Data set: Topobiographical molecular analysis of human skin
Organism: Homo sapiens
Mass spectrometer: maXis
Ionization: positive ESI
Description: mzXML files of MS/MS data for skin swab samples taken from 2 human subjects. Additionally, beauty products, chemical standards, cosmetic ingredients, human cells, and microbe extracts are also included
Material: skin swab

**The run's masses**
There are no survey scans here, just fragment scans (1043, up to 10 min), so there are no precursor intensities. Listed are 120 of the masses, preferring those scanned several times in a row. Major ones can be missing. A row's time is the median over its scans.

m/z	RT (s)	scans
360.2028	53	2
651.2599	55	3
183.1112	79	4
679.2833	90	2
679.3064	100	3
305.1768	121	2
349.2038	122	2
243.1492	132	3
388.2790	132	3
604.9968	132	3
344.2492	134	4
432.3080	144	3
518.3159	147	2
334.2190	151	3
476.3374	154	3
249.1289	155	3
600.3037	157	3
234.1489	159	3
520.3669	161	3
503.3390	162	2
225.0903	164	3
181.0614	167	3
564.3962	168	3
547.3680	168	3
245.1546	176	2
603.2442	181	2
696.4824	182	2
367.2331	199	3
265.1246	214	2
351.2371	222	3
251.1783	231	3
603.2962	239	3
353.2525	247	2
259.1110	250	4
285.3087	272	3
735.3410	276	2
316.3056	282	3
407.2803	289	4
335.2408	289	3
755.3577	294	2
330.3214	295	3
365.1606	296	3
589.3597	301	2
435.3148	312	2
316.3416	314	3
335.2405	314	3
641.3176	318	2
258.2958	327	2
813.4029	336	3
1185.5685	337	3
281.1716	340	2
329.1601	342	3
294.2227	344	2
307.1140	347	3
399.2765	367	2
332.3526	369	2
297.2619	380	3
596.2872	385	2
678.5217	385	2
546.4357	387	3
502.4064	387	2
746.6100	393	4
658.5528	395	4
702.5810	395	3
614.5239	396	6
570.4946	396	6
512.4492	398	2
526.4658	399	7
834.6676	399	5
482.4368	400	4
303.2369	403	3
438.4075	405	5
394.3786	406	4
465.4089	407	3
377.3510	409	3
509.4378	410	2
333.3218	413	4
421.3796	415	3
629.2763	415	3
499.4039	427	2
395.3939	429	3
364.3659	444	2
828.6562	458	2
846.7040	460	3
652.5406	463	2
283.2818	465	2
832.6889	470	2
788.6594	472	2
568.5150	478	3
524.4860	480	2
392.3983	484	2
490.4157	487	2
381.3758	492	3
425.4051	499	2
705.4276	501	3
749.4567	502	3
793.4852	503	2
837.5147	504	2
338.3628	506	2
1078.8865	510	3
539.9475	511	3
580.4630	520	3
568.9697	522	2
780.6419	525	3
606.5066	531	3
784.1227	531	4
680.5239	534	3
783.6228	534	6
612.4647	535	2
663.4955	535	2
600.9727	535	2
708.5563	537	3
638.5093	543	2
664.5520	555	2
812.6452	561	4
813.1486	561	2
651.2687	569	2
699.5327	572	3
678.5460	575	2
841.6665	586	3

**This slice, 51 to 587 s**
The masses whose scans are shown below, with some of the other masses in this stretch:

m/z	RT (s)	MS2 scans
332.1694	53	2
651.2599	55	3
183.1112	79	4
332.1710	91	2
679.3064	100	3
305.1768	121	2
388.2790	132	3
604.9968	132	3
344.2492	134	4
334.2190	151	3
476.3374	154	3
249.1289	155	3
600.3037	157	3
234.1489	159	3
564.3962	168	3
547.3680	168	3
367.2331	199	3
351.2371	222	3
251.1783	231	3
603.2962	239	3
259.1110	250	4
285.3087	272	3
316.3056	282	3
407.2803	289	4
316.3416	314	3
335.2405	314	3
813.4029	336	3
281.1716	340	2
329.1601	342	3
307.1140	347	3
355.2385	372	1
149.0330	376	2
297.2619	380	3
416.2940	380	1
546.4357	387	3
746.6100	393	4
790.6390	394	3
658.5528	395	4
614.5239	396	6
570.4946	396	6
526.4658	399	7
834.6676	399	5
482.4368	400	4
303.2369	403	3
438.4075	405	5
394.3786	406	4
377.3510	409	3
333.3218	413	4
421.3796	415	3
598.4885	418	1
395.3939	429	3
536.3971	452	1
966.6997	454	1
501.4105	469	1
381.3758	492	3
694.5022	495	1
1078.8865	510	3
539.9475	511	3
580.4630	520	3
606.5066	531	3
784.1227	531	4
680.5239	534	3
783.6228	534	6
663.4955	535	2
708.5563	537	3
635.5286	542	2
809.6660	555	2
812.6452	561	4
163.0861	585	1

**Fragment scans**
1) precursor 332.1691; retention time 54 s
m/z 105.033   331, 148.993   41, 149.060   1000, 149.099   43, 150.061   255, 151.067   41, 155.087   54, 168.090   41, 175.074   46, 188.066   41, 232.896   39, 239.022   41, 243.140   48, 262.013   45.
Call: Tentative composition C15H26NO7+. This spectrum alone may not be enough to confirm it.
Peak assignments:
105.033 C7H5O+
149.060 C9H9O2+
175.074 C11H11O2+

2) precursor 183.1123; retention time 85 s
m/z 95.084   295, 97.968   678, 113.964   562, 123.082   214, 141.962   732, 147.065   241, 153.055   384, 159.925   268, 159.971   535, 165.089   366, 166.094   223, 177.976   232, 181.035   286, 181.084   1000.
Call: Tentative composition C9H15N2O2+. Possibly formed in the source. Some main peaks are unassigned, so the spectrum may be mixed.

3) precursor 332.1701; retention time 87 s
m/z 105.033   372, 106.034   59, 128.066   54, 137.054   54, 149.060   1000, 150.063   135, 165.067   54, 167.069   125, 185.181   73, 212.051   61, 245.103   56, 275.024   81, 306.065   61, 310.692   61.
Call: Tentative composition C15H26NO7+. This spectrum alone may not be enough to confirm it.
Peak assignments:
105.033 C7H5O+
149.060 C9H9O2+
167.069 C9H11O3+

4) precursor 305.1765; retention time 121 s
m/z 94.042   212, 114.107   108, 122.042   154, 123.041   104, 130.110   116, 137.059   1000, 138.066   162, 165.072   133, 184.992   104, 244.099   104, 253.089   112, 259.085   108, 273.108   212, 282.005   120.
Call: Ion C18H25O4+, likely [M+H]+ of C18H24O4; structure open. This scan alone may not settle the call.
Peak assignments:
137.059 C8H9O2+

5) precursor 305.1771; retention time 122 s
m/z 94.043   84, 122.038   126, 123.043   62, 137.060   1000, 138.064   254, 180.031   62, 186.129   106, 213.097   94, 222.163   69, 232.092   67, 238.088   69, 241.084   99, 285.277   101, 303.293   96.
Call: Ion C18H25O4+, likely [M+H]+ of C18H24O4; structure open.
Peak assignments:
137.060 C8H9O2+

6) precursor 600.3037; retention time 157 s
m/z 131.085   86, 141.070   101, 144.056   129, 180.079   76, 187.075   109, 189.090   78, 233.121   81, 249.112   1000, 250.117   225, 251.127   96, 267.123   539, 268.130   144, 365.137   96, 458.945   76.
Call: Tentative composition C29H46NO12+. This scan alone may not settle the call.
Peak assignments:
131.085 C10H11+
141.070 C11H9+
180.079 C13H10N+
187.075 C12H11O2+
189.090 C12H13O2+
249.112 C14H17O4+
251.127 C14H19O4+
267.123 C14H19O5+
268.130 C17H18NO2+

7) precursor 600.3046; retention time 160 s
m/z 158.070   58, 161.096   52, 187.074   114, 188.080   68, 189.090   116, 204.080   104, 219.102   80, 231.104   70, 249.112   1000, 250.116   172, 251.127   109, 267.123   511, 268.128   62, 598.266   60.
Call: Tentative composition C29H46NO12+. This scan alone may not settle the call.
Peak assignments:
161.096 C11H13O+
187.074 C12H11O2+
189.090 C12H13O2+
204.080 C15H10N+
219.102 C13H15O3+
249.112 C14H17O4+
251.127 C14H19O4+
267.123 C14H19O5+

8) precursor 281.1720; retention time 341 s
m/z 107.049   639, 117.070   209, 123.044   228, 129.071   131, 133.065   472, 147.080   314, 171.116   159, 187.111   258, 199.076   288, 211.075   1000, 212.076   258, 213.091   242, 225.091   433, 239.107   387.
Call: Tentative composition C16H25O4+. This spectrum alone may not be enough to confirm it.

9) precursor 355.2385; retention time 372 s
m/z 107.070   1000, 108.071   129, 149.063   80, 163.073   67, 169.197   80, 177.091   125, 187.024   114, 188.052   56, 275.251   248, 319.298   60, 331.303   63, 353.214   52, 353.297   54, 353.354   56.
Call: Tentative composition C22H31N2O2+. Some main peaks are unassigned, so the spectrum may be mixed.

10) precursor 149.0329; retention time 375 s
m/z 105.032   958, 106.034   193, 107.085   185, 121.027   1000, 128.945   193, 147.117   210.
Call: Tentative composition C7H5N2O2+. This spectrum alone may not be enough to confirm it.

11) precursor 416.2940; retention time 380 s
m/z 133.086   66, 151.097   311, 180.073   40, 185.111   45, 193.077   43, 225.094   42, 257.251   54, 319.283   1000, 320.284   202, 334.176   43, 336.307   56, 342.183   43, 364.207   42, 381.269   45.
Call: Tentative composition C20H43NNaO6+. This ion alone may not settle the call.
Peak assignments:
133.086 C6H13O3+
151.097 C6H15O4+
319.283 C18H39O4+ (loss of C2H4NNaO2)

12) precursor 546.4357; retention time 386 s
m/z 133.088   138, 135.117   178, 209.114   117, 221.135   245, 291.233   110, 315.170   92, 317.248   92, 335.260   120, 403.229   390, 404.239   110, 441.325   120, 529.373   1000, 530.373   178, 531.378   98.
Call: Tentative composition C30H60NO7+. This scan alone may not settle the call. Some main peaks are unassigned, so the spectrum may be mixed.

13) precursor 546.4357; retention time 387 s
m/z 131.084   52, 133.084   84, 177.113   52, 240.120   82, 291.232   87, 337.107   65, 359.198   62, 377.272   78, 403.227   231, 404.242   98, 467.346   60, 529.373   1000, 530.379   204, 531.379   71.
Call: Tentative composition C30H60NO7+. This scan alone may not settle the call. Some main peaks are unassigned, so the spectrum may be mixed.

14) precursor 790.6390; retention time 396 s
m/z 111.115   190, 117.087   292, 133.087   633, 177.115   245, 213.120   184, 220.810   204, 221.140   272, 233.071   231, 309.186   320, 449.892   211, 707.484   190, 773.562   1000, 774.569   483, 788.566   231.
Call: Tentative composition C44H89NO8P+. This scan alone may not settle the call.

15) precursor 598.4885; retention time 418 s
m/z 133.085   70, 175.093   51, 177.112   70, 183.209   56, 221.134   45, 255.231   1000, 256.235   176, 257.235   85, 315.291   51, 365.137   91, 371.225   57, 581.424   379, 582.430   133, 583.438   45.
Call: Tentative composition C31H68NO9+.
Peak assignments:
183.209 C13H27+
255.231 C16H31O2+
371.225 C16H35O9+
Possible structures for C31H64O9 [M+NH4]+ (probability):
CCCCCCCCCCCCCOCCOCCOCCOCCOCCOCCOCCOCCOCC (0.36)
CCCCCCCCCCCCCCCOCCOCCOCCOCCOCCOCCOCCOCCO (0.07)
none of these (0.57)

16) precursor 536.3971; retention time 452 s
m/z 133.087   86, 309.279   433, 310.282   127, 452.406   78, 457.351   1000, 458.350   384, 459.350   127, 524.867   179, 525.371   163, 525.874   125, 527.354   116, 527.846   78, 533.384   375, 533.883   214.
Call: Tentative composition C31H54NO6+.
Peak assignments:
309.279 C20H37O2+
452.406 C28H54NO3+ (loss of C3O3)
457.351 C26H49O6+ (loss of C5H5N)
458.350 C25H48NO6+ (loss of C6H6)
459.350 C29H47O4+ (loss of C2H7NO2)

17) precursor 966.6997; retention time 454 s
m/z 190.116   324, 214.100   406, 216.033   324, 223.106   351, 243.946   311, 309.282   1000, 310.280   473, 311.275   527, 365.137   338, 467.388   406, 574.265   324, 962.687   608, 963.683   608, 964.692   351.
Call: Tentative composition C51H101NO13P+.
Peak assignments:
216.033 C4H10NO9+
223.106 C9H20O4P+
243.946 C3H3NO10P+
311.275 C23H35+
574.265 C23H45NO13P+

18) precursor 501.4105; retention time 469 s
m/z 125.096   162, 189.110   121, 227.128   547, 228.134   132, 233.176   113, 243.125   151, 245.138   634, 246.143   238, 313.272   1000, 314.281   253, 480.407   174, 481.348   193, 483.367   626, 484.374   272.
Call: Tentative composition C29H57O6+. This ion alone may not settle the call.
Peak assignments:
125.096 C8H13O+
189.110 C9H17O4+
227.128 C12H19O4+
245.138 C12H21O5+
313.272 C19H37O3+

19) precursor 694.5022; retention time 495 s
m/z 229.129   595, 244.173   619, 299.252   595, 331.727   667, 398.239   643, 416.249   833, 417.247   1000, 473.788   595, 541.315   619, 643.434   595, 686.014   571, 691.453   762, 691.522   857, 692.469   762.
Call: Tentative composition C36H73NO9P+.

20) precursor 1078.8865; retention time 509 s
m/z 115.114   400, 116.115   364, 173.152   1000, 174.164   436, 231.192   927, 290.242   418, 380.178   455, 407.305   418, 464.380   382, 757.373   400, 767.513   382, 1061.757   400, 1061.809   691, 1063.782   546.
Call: Tentative composition C71H116NO6+. This scan alone may not settle the call.
Peak assignments:
173.152 C10H21O2+
231.192 C13H27O3+
767.513 C50H71O6+

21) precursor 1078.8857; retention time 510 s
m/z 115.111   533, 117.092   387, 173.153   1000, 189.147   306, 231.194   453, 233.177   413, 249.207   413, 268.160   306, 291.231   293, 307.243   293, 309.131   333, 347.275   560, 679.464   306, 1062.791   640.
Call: Tentative composition C71H116NO6+. This scan alone may not settle the call.
Peak assignments:
115.111 C7H15O+
117.092 C6H13O2+
173.153 C10H21O2+
189.147 C10H21O3+
231.194 C13H27O3+
291.231 C19H31O2+
309.131 C16H21O6+
679.464 C46H63O4+

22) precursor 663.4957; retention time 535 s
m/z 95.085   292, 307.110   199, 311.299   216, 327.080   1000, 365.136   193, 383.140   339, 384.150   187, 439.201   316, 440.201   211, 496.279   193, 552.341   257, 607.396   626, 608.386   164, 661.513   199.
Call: Tentative composition C36H68N2NaO7+. This spectrum alone may not be enough to confirm it.

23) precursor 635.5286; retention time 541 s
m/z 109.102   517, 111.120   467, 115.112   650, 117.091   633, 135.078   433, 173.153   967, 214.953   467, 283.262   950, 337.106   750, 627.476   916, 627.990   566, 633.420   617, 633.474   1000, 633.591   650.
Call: Tentative composition C39H71O6+. This scan alone may not settle the call.

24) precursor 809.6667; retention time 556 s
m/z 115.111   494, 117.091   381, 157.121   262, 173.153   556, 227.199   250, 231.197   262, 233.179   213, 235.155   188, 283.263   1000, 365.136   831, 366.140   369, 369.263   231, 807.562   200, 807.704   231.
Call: Tentative composition C56H86N2Na+. This ion alone may not settle the call.

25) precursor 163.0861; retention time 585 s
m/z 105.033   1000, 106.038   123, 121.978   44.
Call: Tentative composition C9H11N2O+.
Peak assignments:
105.033 C7H5O+ (loss of C2H6N2)
Possible structures for C9H10N2O [M+H]+ (probability):
2-hydrazinylidene-1-phenylpropan-1-one, CC(=NN)C(=O)c1ccccc1 (0.28)
N-(aziridin-1-yl)benzamide, O=C(NN1CC1)c1ccccc1 (0.04)
none of these (0.68)

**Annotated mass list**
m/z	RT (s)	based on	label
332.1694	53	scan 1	tentatively C15H26NO7+
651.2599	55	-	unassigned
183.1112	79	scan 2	tentatively C9H15N2O2+ (the spectrum may be mixed)
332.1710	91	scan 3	tentatively C15H26NO7+
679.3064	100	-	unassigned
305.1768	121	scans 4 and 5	probably C18H24O4 [M+H]+
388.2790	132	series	likely a PEG-type polymer or detergent, in a series with steps of C2H4O
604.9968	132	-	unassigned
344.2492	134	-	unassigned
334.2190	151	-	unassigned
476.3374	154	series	likely a PEG-type polymer or detergent, in a series with steps of C2H4O
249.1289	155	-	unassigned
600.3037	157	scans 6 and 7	tentatively C29H46NO12+
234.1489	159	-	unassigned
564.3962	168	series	likely a PEG-type polymer or detergent, in a series with steps of C2H4O
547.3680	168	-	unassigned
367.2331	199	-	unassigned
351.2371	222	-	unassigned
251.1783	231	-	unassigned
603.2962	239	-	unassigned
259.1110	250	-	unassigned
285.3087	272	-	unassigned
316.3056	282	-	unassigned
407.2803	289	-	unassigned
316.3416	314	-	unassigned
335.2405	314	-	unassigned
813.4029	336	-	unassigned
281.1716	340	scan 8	tentatively C16H25O4+
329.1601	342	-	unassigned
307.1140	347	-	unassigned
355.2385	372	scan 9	tentatively C22H31N2O2+ (the spectrum may be mixed)
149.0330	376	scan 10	tentatively C7H5N2O2+
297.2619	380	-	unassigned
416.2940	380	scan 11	tentatively C20H43NNaO6+
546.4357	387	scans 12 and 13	tentatively C30H60NO7+ (the spectrum may be mixed), in a PEG-type series, so probably a contaminant
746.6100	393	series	likely a PEG-type polymer or detergent, in a series with steps of C2H4O
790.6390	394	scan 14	tentatively C44H89NO8P+
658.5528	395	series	likely a PEG-type polymer or detergent, in a series with steps of C2H4O
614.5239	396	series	likely a PEG-type polymer or detergent, in a series with steps of C2H4O
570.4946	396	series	likely a PEG-type polymer or detergent, in a series with steps of C2H4O
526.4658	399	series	likely a PEG-type polymer or detergent, in a series with steps of C2H4O
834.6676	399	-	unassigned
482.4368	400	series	likely a PEG-type polymer or detergent, in a series with steps of C2H4O
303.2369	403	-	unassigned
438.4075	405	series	likely a PEG-type polymer or detergent, in a series with steps of C2H4O
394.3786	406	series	likely a PEG-type polymer or detergent, in a series with steps of C2H4O
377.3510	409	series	likely a PEG-type polymer or detergent, in a series with steps of C2H4O
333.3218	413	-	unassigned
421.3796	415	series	likely a PEG-type polymer or detergent, in a series with steps of C2H4O
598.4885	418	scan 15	tentatively C31H68NO9+
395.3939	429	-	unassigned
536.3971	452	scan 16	tentatively C31H54NO6+
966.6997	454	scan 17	tentatively C51H101NO13P+
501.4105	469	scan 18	tentatively C29H57O6+
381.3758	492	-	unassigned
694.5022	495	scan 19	tentatively C36H73NO9P+
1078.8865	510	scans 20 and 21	tentatively C71H116NO6+
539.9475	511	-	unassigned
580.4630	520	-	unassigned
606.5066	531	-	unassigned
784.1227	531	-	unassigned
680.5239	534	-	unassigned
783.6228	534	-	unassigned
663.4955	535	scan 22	tentatively C36H68N2NaO7+
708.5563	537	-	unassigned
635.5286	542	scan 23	tentatively C39H71O6+
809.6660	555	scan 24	tentatively C56H86N2Na+
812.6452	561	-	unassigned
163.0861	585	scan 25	tentatively C9H11N2O+